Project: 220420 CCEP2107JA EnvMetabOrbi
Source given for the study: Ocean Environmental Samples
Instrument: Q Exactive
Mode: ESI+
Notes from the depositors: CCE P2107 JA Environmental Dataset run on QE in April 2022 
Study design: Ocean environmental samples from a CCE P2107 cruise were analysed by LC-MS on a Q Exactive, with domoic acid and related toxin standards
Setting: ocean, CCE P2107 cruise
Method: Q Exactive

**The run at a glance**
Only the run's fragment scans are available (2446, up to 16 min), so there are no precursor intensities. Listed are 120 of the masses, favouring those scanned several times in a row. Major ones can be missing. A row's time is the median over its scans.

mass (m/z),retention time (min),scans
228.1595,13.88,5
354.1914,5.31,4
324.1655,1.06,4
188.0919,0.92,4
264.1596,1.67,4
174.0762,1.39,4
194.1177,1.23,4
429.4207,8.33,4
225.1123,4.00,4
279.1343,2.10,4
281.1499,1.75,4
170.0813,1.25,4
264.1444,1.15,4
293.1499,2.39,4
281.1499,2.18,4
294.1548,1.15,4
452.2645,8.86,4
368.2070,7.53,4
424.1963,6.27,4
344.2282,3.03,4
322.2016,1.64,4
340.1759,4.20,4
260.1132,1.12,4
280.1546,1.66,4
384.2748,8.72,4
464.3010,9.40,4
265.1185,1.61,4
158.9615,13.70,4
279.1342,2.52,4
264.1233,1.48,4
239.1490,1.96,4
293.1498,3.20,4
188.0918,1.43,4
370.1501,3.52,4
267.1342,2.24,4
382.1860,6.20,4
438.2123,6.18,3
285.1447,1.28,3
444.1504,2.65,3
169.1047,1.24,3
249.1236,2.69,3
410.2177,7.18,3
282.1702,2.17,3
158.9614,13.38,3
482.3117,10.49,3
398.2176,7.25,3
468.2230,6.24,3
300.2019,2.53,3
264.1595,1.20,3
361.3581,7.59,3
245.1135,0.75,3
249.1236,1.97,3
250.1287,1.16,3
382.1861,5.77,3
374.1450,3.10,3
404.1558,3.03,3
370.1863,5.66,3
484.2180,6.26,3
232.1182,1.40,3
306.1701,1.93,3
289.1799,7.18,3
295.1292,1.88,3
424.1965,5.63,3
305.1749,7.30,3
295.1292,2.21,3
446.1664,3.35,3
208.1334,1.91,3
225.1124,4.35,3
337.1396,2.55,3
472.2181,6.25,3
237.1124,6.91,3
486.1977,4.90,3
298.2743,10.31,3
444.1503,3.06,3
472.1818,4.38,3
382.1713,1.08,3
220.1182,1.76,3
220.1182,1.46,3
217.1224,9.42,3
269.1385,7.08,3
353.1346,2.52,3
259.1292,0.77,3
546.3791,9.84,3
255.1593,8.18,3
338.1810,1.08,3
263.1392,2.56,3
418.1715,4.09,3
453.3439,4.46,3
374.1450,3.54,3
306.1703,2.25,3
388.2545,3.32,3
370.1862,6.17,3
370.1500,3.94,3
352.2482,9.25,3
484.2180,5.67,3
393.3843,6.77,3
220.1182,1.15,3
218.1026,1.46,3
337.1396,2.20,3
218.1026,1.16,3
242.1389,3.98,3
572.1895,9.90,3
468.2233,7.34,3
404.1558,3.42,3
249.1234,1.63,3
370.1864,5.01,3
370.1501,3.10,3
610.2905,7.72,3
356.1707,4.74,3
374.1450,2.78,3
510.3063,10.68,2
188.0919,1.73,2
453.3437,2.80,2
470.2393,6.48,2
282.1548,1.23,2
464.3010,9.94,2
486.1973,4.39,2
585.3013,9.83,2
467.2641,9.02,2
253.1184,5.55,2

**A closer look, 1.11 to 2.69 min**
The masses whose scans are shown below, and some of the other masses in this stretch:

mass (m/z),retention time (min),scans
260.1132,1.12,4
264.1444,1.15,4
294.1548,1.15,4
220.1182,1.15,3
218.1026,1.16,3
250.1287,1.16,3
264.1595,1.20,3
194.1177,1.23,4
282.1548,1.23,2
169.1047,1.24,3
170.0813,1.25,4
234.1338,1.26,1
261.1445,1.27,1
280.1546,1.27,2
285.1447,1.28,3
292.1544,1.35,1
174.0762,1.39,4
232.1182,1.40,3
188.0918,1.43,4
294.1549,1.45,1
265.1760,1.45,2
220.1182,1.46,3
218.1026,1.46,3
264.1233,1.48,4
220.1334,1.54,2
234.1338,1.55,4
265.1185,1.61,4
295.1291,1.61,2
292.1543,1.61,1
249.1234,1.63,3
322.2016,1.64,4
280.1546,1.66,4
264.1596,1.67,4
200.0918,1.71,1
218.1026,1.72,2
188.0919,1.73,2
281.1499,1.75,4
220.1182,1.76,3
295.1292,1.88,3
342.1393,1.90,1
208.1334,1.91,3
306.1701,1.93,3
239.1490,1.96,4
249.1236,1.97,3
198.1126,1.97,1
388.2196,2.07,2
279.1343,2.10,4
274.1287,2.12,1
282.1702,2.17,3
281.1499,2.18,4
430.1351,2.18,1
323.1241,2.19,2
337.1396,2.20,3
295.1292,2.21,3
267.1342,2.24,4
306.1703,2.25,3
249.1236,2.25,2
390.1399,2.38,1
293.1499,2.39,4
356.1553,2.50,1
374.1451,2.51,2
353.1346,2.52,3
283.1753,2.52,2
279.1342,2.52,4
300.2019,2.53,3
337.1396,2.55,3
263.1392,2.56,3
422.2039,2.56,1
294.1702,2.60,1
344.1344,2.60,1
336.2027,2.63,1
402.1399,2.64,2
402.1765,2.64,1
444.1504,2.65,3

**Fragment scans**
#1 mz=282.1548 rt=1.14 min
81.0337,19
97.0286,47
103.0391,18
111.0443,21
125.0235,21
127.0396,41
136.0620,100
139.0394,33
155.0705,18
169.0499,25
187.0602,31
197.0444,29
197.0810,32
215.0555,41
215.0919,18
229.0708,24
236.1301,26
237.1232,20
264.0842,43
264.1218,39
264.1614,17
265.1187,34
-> Tentative composition C11H24NO7+. This scan alone may not settle the call.

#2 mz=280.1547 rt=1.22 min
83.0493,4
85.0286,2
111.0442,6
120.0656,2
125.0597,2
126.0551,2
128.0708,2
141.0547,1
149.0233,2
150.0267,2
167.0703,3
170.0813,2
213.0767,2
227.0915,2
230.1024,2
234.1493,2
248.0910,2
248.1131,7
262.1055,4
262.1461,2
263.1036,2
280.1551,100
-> Tentative composition C15H22NO4+.
Fragment ions:
  280.1551 C15H22NO4+ precursor
  234.1493 C14H20NO2+ (CH2O2 lost)
  170.0813 C8H12NO3+ (C7H10O lost)
  167.0703 C9H11O3+ (C6H11NO lost)
  149.0233 C8H5O3+ (C7H17NO lost)
  141.0547 C7H9O3+ (C8H13NO lost)
  128.0708 C6H10NO2+ (C9H12O2 lost)
  126.0551 C6H8NO2+ (C9H14O2 lost)
  125.0597 C7H9O2+ (C8H13NO2 lost)
  120.0656 C4H10NO3+ (C11H12O lost)
  111.0442 C6H7O2+ (C9H15NO2 lost)
  85.0286 C4H5O2+ (C11H17NO2 lost)
  83.0493 C5H7O+ (C10H15NO3 lost)

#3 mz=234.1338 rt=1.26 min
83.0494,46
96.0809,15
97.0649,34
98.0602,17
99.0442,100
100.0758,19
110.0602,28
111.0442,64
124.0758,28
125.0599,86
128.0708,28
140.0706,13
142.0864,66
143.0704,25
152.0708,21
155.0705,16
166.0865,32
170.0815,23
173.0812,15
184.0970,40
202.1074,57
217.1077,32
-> [M+H]+ of C10H19NO5; a weak lead is N-(4-hydroxy-2,5-dimethoxy-6-methyloxan-3-yl)acetamide, COC1OC(C)C(OC)C(O)C1NC(C)=O or something close to it. Likely class: Organooxygen compounds.
Fragment ions:
  217.1077 C10H17O5+ (NH3 lost)
  202.1074 C9H16NO4+ (CH4O lost)
  184.0970 C9H14NO3+
  173.0812 C8H13O4+ (C2H7NO lost)
  170.0815 C8H12NO3+
  166.0865 C9H12NO2+
  155.0705 C8H11O3+
  152.0708 C8H10NO2+
  143.0704 C7H11O3+ (C3H9NO2 lost)
  142.0864 C7H12NO2+ (C3H8O3 lost)
  140.0706 C7H10NO2+
  128.0708 C6H10NO2+ (C4H10O3 lost)
  125.0599 C7H9O2+
  124.0758 C7H10NO+
  111.0442 C6H7O2+
  110.0602 C6H8NO+
  100.0758 C5H10NO+ (C5H10O4 lost)
  99.0442 C5H7O2+ (C5H13NO3 lost)
  98.0602 C5H8NO+ (C5H12O4 lost)
  97.0649 C6H9O+ (C4H11NO4 lost)
  96.0809 C6H10N+ (C4H10O5 lost)
  83.0494 C5H7O+ (C5H13NO4 lost)

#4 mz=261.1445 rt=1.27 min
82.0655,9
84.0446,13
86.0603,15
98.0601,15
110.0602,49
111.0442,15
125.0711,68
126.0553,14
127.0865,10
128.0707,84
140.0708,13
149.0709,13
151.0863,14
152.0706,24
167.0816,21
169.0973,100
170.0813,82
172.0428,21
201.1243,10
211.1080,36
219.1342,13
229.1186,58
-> Ion C11H21N2O5+, likely [M+H]+ of C11H20N2O5; structure open.
Fragment ions:
  229.1186 C10H17N2O4+ (CH4O lost)
  219.1342 C9H19N2O4+ (C2H2O lost)
  211.1080 C10H15N2O3+
  201.1243 C9H17N2O3+ (C2H4O2 lost)
  170.0813 C8H12NO3+ (C3H9NO2 lost)
  169.0973 C8H13N2O2+ (C3H8O3 lost)
  167.0816 C8H11N2O2+
  152.0706 C8H10NO2+
  151.0863 C8H11N2O+
  149.0709 C8H9N2O+
  140.0708 C7H10NO2+ (C4H11NO3 lost)
  128.0707 C6H10NO2+ (C5H11NO3 lost)
  127.0865 C6H11N2O+ (C5H10O4 lost)
  126.0553 C6H8NO2+ (C5H13NO3 lost)
  125.0711 C6H9N2O+ (C5H12O4 lost)
  111.0442 C6H7O2+ (C5H14N2O3 lost)
  110.0602 C6H8NO+ (C5H13NO4 lost)
  98.0601 C5H8NO+ (C6H13NO4 lost)
  86.0603 C4H8NO+ (C7H13NO4 lost)
  84.0446 C4H6NO+ (C7H15NO4 lost)
  82.0655 C5H8N+ (C6H13NO5 lost)

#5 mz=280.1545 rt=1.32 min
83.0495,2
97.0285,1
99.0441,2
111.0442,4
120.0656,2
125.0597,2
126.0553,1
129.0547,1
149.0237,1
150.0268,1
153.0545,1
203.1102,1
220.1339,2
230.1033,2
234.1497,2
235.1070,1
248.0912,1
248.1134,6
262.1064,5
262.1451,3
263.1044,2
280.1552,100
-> Tentative composition C15H22NO4+.
Fragment ions:
  280.1552 C15H22NO4+ precursor
  234.1497 C14H20NO2+ (CH2O2 lost)
  220.1339 C13H18NO2+ (C2H4O2 lost)
  153.0545 C8H9O3+ (C7H13NO lost)
  149.0237 C8H5O3+ (C7H17NO lost)
  129.0547 C6H9O3+ (C9H13NO lost)
  126.0553 C6H8NO2+ (C9H14O2 lost)
  125.0597 C7H9O2+ (C8H13NO2 lost)
  120.0656 C4H10NO3+ (C11H12O lost)
  111.0442 C6H7O2+ (C9H15NO2 lost)
  99.0441 C5H7O2+ (C10H15NO2 lost)
  97.0285 C5H5O2+ (C10H17NO2 lost)
  83.0495 C5H7O+ (C10H15NO3 lost)

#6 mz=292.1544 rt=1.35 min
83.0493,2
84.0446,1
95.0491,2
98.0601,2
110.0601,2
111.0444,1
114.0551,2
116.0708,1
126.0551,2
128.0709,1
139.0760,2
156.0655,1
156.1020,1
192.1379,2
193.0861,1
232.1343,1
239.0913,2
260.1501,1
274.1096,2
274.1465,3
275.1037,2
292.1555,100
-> Ion C16H22NO4+, likely [M+H]+ of C16H21NO4; structure open.
Fragment ions:
  292.1555 C16H22NO4+ precursor
  232.1343 C14H18NO2+ (C2H4O2 lost)
  193.0861 C11H13O3+ (C5H9NO lost)
  192.1379 C12H18NO+ (C4H4O3 lost)
  156.1020 C8H14NO2+ (C8H8O2 lost)
  156.0655 C7H10NO3+ (C9H12O lost)
  139.0760 C8H11O2+ (C8H11NO2 lost)
  128.0709 C6H10NO2+ (C10H12O2 lost)
  126.0551 C6H8NO2+ (C10H14O2 lost)
  116.0708 C5H10NO2+ (C11H12O2 lost)
  114.0551 C5H8NO2+ (C11H14O2 lost)
  111.0444 C6H7O2+ (C10H15NO2 lost)
  110.0601 C6H8NO+ (C10H14O3 lost)
  98.0601 C5H8NO+ (C11H14O3 lost)
  95.0491 C6H7O+ (C10H15NO3 lost)
  84.0446 C4H6NO+
  83.0493 C5H7O+

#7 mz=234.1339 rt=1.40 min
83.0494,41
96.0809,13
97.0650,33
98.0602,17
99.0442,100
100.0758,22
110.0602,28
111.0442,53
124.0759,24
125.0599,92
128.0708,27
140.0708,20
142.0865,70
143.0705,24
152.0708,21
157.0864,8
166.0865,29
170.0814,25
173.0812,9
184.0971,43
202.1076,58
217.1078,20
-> [M+H]+ of C10H19NO5; a weak lead is N-(4-hydroxy-2,5-dimethoxy-6-methyloxan-3-yl)acetamide, COC1OC(C)C(OC)C(O)C1NC(C)=O or something close to it.
Fragment ions:
  217.1078 C10H17O5+ (NH3 lost)
  202.1076 C9H16NO4+ (CH4O lost)
  184.0971 C9H14NO3+
  173.0812 C8H13O4+ (C2H7NO lost)
  170.0814 C8H12NO3+
  166.0865 C9H12NO2+
  157.0864 C8H13O3+ (C2H7NO2 lost)
  152.0708 C8H10NO2+
  143.0705 C7H11O3+ (C3H9NO2 lost)
  142.0865 C7H12NO2+ (C3H8O3 lost)
  140.0708 C7H10NO2+
  128.0708 C6H10NO2+ (C4H10O3 lost)
  125.0599 C7H9O2+
  124.0759 C7H10NO+
  111.0442 C6H7O2+
  110.0602 C6H8NO+
  100.0758 C5H10NO+ (C5H10O4 lost)
  99.0442 C5H7O2+ (C5H13NO3 lost)
  98.0602 C5H8NO+ (C5H12O4 lost)
  97.0650 C6H9O+ (C4H11NO4 lost)
  96.0809 C6H10N+ (C4H10O5 lost)
  83.0494 C5H7O+ (C5H13NO4 lost)

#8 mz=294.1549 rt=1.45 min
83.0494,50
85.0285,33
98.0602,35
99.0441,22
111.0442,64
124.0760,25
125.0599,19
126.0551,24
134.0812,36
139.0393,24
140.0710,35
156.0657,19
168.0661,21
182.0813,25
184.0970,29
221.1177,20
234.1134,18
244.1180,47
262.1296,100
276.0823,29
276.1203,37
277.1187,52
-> Ion C12H24NO7+, likely [M+H]+ of C12H23NO7; structure open.
Fragment ions:
  262.1296 C11H20NO6+ (CH4O lost)
  244.1180 C11H18NO5+
  184.0970 C9H14NO3+
  182.0813 C9H12NO3+
  156.0657 C7H10NO3+
  140.0710 C7H10NO2+
  139.0393 C7H7O3+
  134.0812 C5H12NO3+ (C7H12O4 lost)
  126.0551 C6H8NO2+
  125.0599 C7H9O2+
  124.0760 C7H10NO+
  111.0442 C6H7O2+
  99.0441 C5H7O2+ (C7H17NO5 lost)
  98.0602 C5H8NO+ (C7H16O6 lost)
  85.0285 C4H5O2+
  83.0494 C5H7O+

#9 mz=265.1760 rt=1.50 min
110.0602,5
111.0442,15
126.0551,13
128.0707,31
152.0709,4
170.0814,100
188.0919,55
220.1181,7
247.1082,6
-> Ion C11H25N2O5+, likely [M+NH4]+ of C11H21NO5; structure open.
Fragment ions:
  220.1181 C9H18NO5+ (C2H7N lost)
  188.0919 C8H14NO4+
  170.0814 C8H12NO3+
  152.0709 C8H10NO2+
  128.0707 C6H10NO2+
  126.0551 C6H8NO2+
  111.0442 C6H7O2+
  110.0602 C6H8NO+

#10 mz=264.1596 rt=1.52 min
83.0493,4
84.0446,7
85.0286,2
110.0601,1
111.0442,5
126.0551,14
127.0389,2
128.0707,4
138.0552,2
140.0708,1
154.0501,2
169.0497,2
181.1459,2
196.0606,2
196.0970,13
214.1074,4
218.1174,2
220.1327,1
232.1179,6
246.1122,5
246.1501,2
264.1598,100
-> Tentative composition C15H22NO3+.
Fragment ions:
  264.1598 C15H22NO3+ precursor
  246.1501 C15H20NO2+ (H2O lost)
  220.1327 C13H18NO2+ (C2H4O lost)
  218.1174 C13H16NO2+ (C2H6O lost)
  196.0970 C10H14NO3+ (C5H8 lost)
  154.0501 C7H8NO3+ (C8H14 lost)
  140.0708 C7H10NO2+ (C8H12O lost)
  138.0552 C7H8NO2+ (C8H14O lost)
  128.0707 C6H10NO2+ (C9H12O lost)
  127.0389 C6H7O3+ (C9H15N lost)
  126.0551 C6H8NO2+ (C9H14O lost)
  111.0442 C6H7O2+ (C9H15NO lost)
  110.0601 C6H8NO+ (C9H14O2 lost)
  85.0286 C4H5O2+ (C11H17NO lost)
  84.0446 C4H6NO+ (C11H16O2 lost)
  83.0493 C5H7O+ (C10H15NO2 lost)

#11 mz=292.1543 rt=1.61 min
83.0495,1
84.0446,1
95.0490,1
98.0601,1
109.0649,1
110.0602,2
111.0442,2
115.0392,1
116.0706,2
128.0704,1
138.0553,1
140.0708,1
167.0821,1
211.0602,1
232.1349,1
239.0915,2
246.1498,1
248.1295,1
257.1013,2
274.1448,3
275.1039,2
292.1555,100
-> Ion formula C16H22NO4+; adduct and structure open.
Fragment ions:
  292.1555 C16H22NO4+ precursor
  274.1448 C16H20NO3+ (H2O lost)
  246.1498 C15H20NO2+ (CH2O2 lost)
  140.0708 C7H10NO2+ (C9H12O2 lost)
  138.0553 C7H8NO2+ (C9H14O2 lost)
  128.0704 C6H10NO2+ (C10H12O2 lost)
  116.0706 C5H10NO2+ (C11H12O2 lost)
  115.0392 C5H7O3+ (C11H15NO lost)
  111.0442 C6H7O2+ (C10H15NO2 lost)
  110.0602 C6H8NO+ (C10H14O3 lost)
  109.0649 C7H9O+ (C9H13NO3 lost)
  98.0601 C5H8NO+ (C11H14O3 lost)
  95.0490 C6H7O+ (C10H15NO3 lost)
  84.0446 C4H6NO+
  83.0495 C5H7O+

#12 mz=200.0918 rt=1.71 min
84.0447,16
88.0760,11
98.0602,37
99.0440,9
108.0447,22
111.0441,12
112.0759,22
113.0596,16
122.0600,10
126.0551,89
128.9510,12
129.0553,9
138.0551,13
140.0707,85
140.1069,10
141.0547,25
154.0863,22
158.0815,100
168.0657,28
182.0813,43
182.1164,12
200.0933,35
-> Ion formula C9H14NO4+; adduct and structure open.
Fragment ions:
  200.0933 C9H14NO4+ precursor
  182.0813 C9H12NO3+ (H2O lost)
  168.0657 C8H10NO3+ (CH4O lost)
  158.0815 C7H12NO3+ (C2H2O lost)
  154.0863 C8H12NO2+ (CH2O2 lost)
  141.0547 C7H9O3+ (C2H5NO lost)
  140.0707 C7H10NO2+ (C2H4O2 lost)
  138.0551 C7H8NO2+ (C2H6O2 lost)
  129.0553 C6H9O3+ (C3H5NO lost)
  126.0551 C6H8NO2+ (C3H6O2 lost)
  122.0600 C7H8NO+ (C2H6O3 lost)
  113.0596 C6H9O2+ (C3H5NO2 lost)
  112.0759 C6H10NO+ (C3H4O3 lost)
  111.0441 C6H7O2+ (C3H7NO2 lost)
  108.0447 C6H6NO+ (C3H8O3 lost)
  99.0440 C5H7O2+ (C4H7NO2 lost)
  98.0602 C5H8NO+ (C4H6O3 lost)
  88.0760 C4H10NO+ (C5H4O3 lost)
  84.0447 C4H6NO+ (C5H8O3 lost)

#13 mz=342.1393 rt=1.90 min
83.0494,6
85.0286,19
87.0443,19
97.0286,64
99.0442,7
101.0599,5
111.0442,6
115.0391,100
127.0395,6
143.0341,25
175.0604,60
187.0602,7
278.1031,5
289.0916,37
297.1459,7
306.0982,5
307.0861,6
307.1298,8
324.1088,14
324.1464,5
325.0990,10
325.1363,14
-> Ion C12H24NO10+, likely [M+NH4]+ of C12H20O10; structure open. Likely class: Organooxygen compounds.
Fragment ions:
  289.0916 C12H17O8+ (2 H2O + NH3 lost)
  187.0602 C8H11O5+
  175.0604 C7H11O5+ (C5H13NO5 lost)
  143.0341 C6H7O4+
  127.0395 C6H7O3+
  115.0391 C5H7O3+
  111.0442 C6H7O2+
  101.0599 C5H9O2+
  99.0442 C5H7O2+
  97.0286 C5H5O2+
  87.0443 C4H7O2+
  85.0286 C4H5O2+
  83.0494 C5H7O+

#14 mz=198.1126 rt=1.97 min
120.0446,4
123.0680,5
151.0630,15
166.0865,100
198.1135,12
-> Ion formula C10H16NO3+; adduct and structure open.
Fragment ions:
  198.1135 C10H16NO3+ precursor
  166.0865 C9H12NO2+ (CH4O lost)
  151.0630 C8H9NO2+•
  120.0446 C7H6NO+

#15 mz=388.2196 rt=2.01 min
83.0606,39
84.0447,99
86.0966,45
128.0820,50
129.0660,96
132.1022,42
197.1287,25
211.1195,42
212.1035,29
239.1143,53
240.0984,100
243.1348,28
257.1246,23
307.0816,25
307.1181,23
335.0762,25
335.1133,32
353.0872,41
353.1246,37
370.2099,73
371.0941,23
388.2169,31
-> Ion C16H30N5O6+, likely [M+H]+ of C16H29N5O6; structure open.
Chance of each structure for C16H29N5O6 [M+H]+:
  Gln-Gln-Leu, CC(C)CC(NC(=O)C(CCC(N)=O)NC(=O)C(N)CCC(N)=O)C(=O)O 0.28
  Gln-Gln-Ile, CCC(C)C(NC(=O)C(CCC(N)=O)NC(=O)C(N)CCC(N)=O)C(=O)O 0.15
  other 0.57
Fragment ions:
  388.2169 C16H30N5O6+ precursor
  370.2099 C16H28N5O5+ (H2O lost)
  257.1246 C10H17N4O4+ (C6H13NO2 lost)
  243.1348 C11H19N2O4+ (C5H11N3O2 lost)
  240.0984 C10H14N3O4+ (C6H16N2O2 lost)
  239.1143 C10H15N4O3+ (C6H15NO3 lost)
  212.1035 C9H14N3O3+ (C7H16N2O3 lost)
  211.1195 C9H15N4O2+ (C7H15NO4 lost)
  197.1287 C10H17N2O2+ (C6H13N3O4 lost)
  132.1022 C6H14NO2+
  129.0660 C5H9N2O2+
  128.0820 C5H10N3O+
  86.0966 C5H12N+
  84.0447 C4H6NO+
  83.0606 C4H7N2+

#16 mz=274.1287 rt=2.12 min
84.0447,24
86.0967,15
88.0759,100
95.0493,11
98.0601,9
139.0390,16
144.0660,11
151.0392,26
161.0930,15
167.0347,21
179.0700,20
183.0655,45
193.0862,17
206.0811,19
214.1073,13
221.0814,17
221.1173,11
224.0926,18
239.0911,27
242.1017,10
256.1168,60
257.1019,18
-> Ion formula C12H20NO6+; adduct and structure open.
Fragment ions:
  257.1019 C12H17O6+ (NH3 lost)
  242.1017 C11H16NO5+ (CH4O lost)
  239.0911 C12H15O5+ (H2O + NH3 lost)
  224.0926 C11H14NO4+
  221.0814 C12H13O4+ (2 H2O + NH3 lost)
  214.1073 C10H16NO4+ (C2H4O2 lost)
  206.0811 C11H12NO3+
  193.0862 C11H13O3+
  183.0655 C9H11O4+ (C3H9NO2 lost)
  179.0700 C10H11O3+
  144.0660 C6H10NO3+ (C6H10O3 lost)
  139.0390 C7H7O3+ (C5H13NO3 lost)
  98.0601 C5H8NO+ (C7H12O5 lost)
  95.0493 C6H7O+ (C6H13NO5 lost)
  88.0759 C4H10NO+ (C8H10O5 lost)
  86.0967 C5H12N+ (C7H8O6 lost)
  84.0447 C4H6NO+ (C8H14O5 lost)

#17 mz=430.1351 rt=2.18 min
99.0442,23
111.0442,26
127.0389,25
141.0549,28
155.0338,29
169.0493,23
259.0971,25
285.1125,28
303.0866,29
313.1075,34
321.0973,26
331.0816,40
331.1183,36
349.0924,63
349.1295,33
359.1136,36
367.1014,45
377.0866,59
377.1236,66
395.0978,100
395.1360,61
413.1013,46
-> Ion C18H24NO11+, likely [M+NH4]+ of C18H20O11; structure open.
Fragment ions:
  395.0978 C18H19O10+ (H2O + NH3 lost)
  377.0866 C18H17O9+ (2 H2O + NH3 lost)
  349.0924 C17H17O8+
  331.0816 C17H15O7+
  321.0973 C16H17O7+ (C2H7NO4 lost)
  303.0866 C16H15O6+
  285.1125 C17H17O4+
  259.0971 C15H15O4+ (C3H9NO7 lost)
  169.0493 C8H9O4+
  155.0338 C7H7O4+
  141.0549 C7H9O3+
  127.0389 C6H7O3+
  111.0442 C6H7O2+
  99.0442 C5H7O2+

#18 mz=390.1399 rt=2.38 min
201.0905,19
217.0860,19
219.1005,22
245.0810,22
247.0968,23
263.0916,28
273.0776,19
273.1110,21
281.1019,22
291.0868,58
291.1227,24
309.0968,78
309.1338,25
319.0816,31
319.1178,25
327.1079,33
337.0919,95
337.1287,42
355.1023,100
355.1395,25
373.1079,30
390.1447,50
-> Ion C16H24NO10+, likely [M+NH4]+ of C16H20O10; structure open.
Fragment ions:
  355.1023 C16H19O9+ (H2O + NH3 lost)
  337.0919 C16H17O8+ (2 H2O + NH3 lost)
  327.1079 C15H19O8+ (CH5NO2 lost)
  319.0816 C16H15O7+
  309.0968 C15H17O7+
  291.0868 C15H15O6+
  281.1019 C14H17O6+ (C2H7NO4 lost)
  263.0916 C14H15O5+
  247.0968 C14H15O4+
  245.0810 C14H13O4+
  217.0860 C13H13O3+
  201.0905 C13H13O2+

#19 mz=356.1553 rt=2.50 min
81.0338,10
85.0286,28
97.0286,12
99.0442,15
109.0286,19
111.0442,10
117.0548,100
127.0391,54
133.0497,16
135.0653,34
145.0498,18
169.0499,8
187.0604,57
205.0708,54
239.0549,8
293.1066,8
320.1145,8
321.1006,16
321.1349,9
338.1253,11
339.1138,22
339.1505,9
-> Ion C13H26NO10+, likely [M+NH4]+ of C13H22O10; structure open.
Fragment ions:
  239.0549 C11H11O6+
  205.0708 C8H13O6+ (C5H13NO4 lost)
  187.0604 C8H11O5+
  169.0499 C8H9O4+
  145.0498 C6H9O4+
  135.0653 C5H11O4+
  133.0497 C5H9O4+
  127.0391 C6H7O3+
  117.0548 C5H9O3+
  111.0442 C6H7O2+
  109.0286 C6H5O2+
  99.0442 C5H7O2+
  97.0286 C5H5O2+
  85.0286 C4H5O2+
  81.0338 C5H5O+

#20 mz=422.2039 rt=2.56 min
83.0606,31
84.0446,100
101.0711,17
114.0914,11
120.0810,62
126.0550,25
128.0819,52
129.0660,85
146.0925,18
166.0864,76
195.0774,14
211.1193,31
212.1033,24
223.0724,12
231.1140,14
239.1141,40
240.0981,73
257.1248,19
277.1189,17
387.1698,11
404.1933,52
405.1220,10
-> Likely Gln-Gln-Phe, NC(=O)CCC(N)C(=O)NC(CCC(N)=O)C(=O)NC(Cc1ccccc1)C(=O)O or a close isomer (C19H27N5O6, [M+H]+).
Fragment ions:
  404.1933 C19H26N5O5+ (H2O lost)
  277.1189 C14H17N2O4+ (C5H11N3O2 lost)
  257.1248 C10H17N4O4+ (C9H11NO2 lost)
  240.0981 C10H14N3O4+ (C9H14N2O2 lost)
  239.1141 C10H15N4O3+ (C9H13NO3 lost)
  231.1140 C13H15N2O2+ (C6H13N3O4 lost)
  223.0724 C10H11N2O4+ (C9H17N3O2 lost)
  212.1033 C9H14N3O3+
  211.1193 C9H15N4O2+
  195.0774 C9H11N2O3+
  166.0864 C9H12NO2+
  146.0925 C5H12N3O2+
  129.0660 C5H9N2O2+
  128.0819 C5H10N3O+
  126.0550 C6H8NO2+
  120.0810 C8H10N+
  114.0914 C6H12NO+
  101.0711 C4H9N2O+
  84.0446 C4H6NO+
  83.0606 C4H7N2+

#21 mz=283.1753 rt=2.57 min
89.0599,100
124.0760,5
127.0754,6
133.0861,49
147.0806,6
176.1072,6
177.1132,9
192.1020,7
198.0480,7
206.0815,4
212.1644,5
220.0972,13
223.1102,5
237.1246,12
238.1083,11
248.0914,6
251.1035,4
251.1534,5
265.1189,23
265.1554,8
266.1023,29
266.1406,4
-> By mass alone: 89.0599 C4H9O2+. Possible markers: 89.0599 (polyethylene glycol unit). Formula candidates: C12H27O7+, score 0.12.

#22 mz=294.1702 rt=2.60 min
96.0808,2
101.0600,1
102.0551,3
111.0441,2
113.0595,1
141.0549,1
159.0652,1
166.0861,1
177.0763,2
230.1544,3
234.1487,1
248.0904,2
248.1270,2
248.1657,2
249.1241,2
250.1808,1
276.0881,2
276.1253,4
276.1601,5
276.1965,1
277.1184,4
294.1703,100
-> Ion formula C16H24NO4+; adduct and structure open. This scan alone may not settle the call.
Fragment ions:
  294.1703 C16H24NO4+ precursor
  276.1601 C16H22NO3+ (H2O lost)
  250.1808 C15H24NO2+ (CO2 lost)
  248.1657 C15H22NO2+ (CH2O2 lost)
  234.1487 C14H20NO2+ (C2H4O2 lost)
  230.1544 C15H20NO+ (CH2O2 + H2O lost)
  166.0861 C9H12NO2+ (C7H12O2 lost)
  159.0652 C7H11O4+ (C9H13N lost)
  141.0549 C7H9O3+ (C9H15NO lost)
  113.0595 C6H9O2+ (C10H15NO2 lost)
  111.0441 C6H7O2+ (C10H17NO2 lost)
  102.0551 C4H8NO2+ (C12H16O2 lost)
  101.0600 C5H9O2+ (C11H15NO2 lost)
  96.0808 C6H10N+ (C10H14O4 lost)

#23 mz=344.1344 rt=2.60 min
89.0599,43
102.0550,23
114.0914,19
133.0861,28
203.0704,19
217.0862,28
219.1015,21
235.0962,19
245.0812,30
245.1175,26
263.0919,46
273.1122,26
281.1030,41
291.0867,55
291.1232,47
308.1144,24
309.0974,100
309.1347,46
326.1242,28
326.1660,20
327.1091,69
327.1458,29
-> Ion formula C15H22NO8+; adduct and structure open.
Fragment ions:
  326.1242 C15H20NO7+ (H2O lost)
  309.0974 C15H17O7+ (H2O + NH3 lost)
  291.0867 C15H15O6+ (2 H2O + NH3 lost)
  281.1030 C14H17O6+ (CH5NO2 lost)
  263.0919 C14H15O5+
  245.0812 C14H13O4+
  235.0962 C13H15O4+ (C2H7NO4 lost)
  219.1015 C13H15O3+ (C2H7NO5 lost)
  217.0862 C13H13O3+
  203.0704 C12H11O3+
  89.0599 C4H9O2+

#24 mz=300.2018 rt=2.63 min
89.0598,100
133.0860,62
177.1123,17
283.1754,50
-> Likely Hexaethylene glycol, OCCOCCOCCOCCOCCOCCO (C12H26O7, [M+NH4]+). Likely class: Organooxygen compounds.
Chance of each structure for C12H26O7 [M+NH4]+:
  Hexaethylene glycol, OCCOCCOCCOCCOCCOCCO 0.84
  other 0.16
Fragment ions:
  283.1754 C12H27O7+ (NH3 lost)
  89.0598 C4H9O2+

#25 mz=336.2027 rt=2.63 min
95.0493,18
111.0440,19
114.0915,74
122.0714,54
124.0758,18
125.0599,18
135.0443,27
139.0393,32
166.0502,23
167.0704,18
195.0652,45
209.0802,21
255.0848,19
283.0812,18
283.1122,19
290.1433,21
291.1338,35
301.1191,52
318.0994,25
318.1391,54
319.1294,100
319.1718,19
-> By mass alone: 125.0599 C7H9O2+, 124.0758 C7H10NO+, 122.0714 C6H8N3+, 114.0915 C6H12NO+, 111.0440 C6H7O2+, 95.0493 C6H7O+.

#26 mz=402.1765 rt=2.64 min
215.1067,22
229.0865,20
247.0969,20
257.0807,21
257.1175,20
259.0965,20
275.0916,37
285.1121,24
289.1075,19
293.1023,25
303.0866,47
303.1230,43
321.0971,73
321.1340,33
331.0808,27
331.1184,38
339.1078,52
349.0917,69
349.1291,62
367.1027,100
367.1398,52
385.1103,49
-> Ion C18H28NO9+, likely [M+NH4]+ of C18H24O9; structure open.
Fragment ions:
  367.1398 C18H23O8+ (H2O + NH3 lost)
  349.1291 C18H21O7+ (2 H2O + NH3 lost)
  339.1078 C16H19O8+
  331.1184 C18H19O6+
  321.1340 C17H21O6+
  321.0971 C16H17O7+
  303.1230 C17H19O5+
  303.0866 C16H15O6+
  293.1023 C15H17O6+
  289.1075 C16H17O5+
  285.1121 C17H17O4+
  275.0916 C15H15O5+
  259.0965 C15H15O4+
  257.1175 C16H17O3+
  257.0807 C15H13O4+
  215.1067 C14H15O2+

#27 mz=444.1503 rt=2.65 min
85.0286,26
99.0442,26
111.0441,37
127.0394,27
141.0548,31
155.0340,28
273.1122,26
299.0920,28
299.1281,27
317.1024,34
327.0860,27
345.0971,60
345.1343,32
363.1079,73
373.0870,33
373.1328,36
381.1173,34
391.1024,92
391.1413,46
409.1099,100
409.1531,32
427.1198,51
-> Ion C19H26NO11+, likely [M+NH4]+ of C19H22O11; structure open.
Fragment ions:
  391.1024 C19H19O9+ (2 H2O + NH3 lost)
  381.1173 C18H21O9+ (CH5NO2 lost)
  363.1079 C18H19O8+
  345.0971 C18H17O7+
  327.0860 C18H15O6+
  317.1024 C17H17O6+
  299.1281 C18H19O4+
  299.0920 C17H15O5+
  273.1122 C16H17O4+ (C3H9NO7 lost)
  155.0340 C7H7O4+
  141.0548 C7H9O3+
  127.0394 C6H7O3+
  111.0441 C6H7O2+
  99.0442 C5H7O2+
  85.0286 C4H5O2+

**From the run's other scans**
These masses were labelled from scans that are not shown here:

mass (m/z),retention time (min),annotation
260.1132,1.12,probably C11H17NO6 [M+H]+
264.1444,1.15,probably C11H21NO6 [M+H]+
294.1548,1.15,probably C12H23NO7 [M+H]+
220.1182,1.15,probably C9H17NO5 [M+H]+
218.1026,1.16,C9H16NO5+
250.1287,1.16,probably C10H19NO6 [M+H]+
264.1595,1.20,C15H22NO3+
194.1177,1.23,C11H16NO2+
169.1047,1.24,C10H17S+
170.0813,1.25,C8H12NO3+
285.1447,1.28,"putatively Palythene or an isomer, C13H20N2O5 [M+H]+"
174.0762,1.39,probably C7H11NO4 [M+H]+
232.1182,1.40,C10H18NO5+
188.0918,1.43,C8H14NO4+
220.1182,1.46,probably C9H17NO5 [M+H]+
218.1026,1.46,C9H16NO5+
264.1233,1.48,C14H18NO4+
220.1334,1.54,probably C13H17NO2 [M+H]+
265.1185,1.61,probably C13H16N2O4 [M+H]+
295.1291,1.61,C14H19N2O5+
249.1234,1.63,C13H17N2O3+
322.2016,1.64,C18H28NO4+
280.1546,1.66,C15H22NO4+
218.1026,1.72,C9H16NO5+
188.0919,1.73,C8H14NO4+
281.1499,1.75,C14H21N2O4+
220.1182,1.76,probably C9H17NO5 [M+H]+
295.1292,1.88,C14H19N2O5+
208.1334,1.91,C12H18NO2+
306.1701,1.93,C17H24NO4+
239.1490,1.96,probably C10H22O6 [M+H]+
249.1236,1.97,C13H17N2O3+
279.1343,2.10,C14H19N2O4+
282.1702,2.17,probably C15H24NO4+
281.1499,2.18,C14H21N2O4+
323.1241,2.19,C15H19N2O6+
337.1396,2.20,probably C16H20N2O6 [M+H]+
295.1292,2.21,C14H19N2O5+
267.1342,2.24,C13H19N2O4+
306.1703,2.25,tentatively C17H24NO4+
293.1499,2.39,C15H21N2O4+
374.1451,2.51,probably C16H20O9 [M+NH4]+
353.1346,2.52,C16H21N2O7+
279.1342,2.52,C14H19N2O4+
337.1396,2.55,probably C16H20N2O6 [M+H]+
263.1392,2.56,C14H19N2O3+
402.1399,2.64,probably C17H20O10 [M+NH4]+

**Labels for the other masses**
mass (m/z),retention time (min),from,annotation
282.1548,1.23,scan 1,tentatively C11H24NO7+
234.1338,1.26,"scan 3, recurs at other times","tentatively N-(4-hydroxy-2,5-dimethoxy-6-methyloxan-3-yl)acetamide or an isomer, C10H19NO5 [M+H]+ (perhaps background, or a peak's tail)"
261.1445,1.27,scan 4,probably C11H20N2O5 [M+H]+
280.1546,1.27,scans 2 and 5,tentatively C15H22NO4+
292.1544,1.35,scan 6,probably C16H21NO4 [M+H]+
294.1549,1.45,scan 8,probably C12H23NO7 [M+H]+
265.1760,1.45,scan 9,probably C11H21NO5 [M+NH4]+
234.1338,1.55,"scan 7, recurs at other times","tentatively N-(4-hydroxy-2,5-dimethoxy-6-methyloxan-3-yl)acetamide or an isomer, C10H19NO5 [M+H]+ (perhaps background, or a peak's tail)"
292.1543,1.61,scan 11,C16H22NO4+
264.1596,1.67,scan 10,tentatively C15H22NO3+
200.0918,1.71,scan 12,C9H14NO4+
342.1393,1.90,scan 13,probably C12H20O10 [M+NH4]+
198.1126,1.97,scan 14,C10H16NO3+
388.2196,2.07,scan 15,probably C16H29N5O6 [M+H]+
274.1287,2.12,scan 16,C12H20NO6+
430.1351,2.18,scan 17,probably C18H20O11 [M+NH4]+
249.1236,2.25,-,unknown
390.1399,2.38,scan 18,probably C16H20O10 [M+NH4]+
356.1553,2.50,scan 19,probably C13H22O10 [M+NH4]+
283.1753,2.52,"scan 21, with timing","probably [M+H]+ of the molecule that gives 300.2019 (likely Hexaethylene glycol), usually a lab contaminant"
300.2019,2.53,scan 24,"likely Hexaethylene glycol, C12H26O7 [M+NH4]+, usually a lab contaminant"
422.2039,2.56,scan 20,"likely Gln-Gln-Phe or an isomer, C19H27N5O6 [M+H]+"
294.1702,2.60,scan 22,probably C16H24NO4+
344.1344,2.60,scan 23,C15H22NO8+
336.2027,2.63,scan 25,unknown
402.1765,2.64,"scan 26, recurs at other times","probably C18H24O9 [M+NH4]+ (perhaps background, or a peak's tail)"
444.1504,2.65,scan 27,probably C19H22O11 [M+NH4]+

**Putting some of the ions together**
- At 2.53 min, 2 masses probably come from one molecule, likely Hexaethylene glycol (C12H26O7), usually a lab contaminant: 300.2019 [M+NH4]+ and 283.1753 [M+H]+.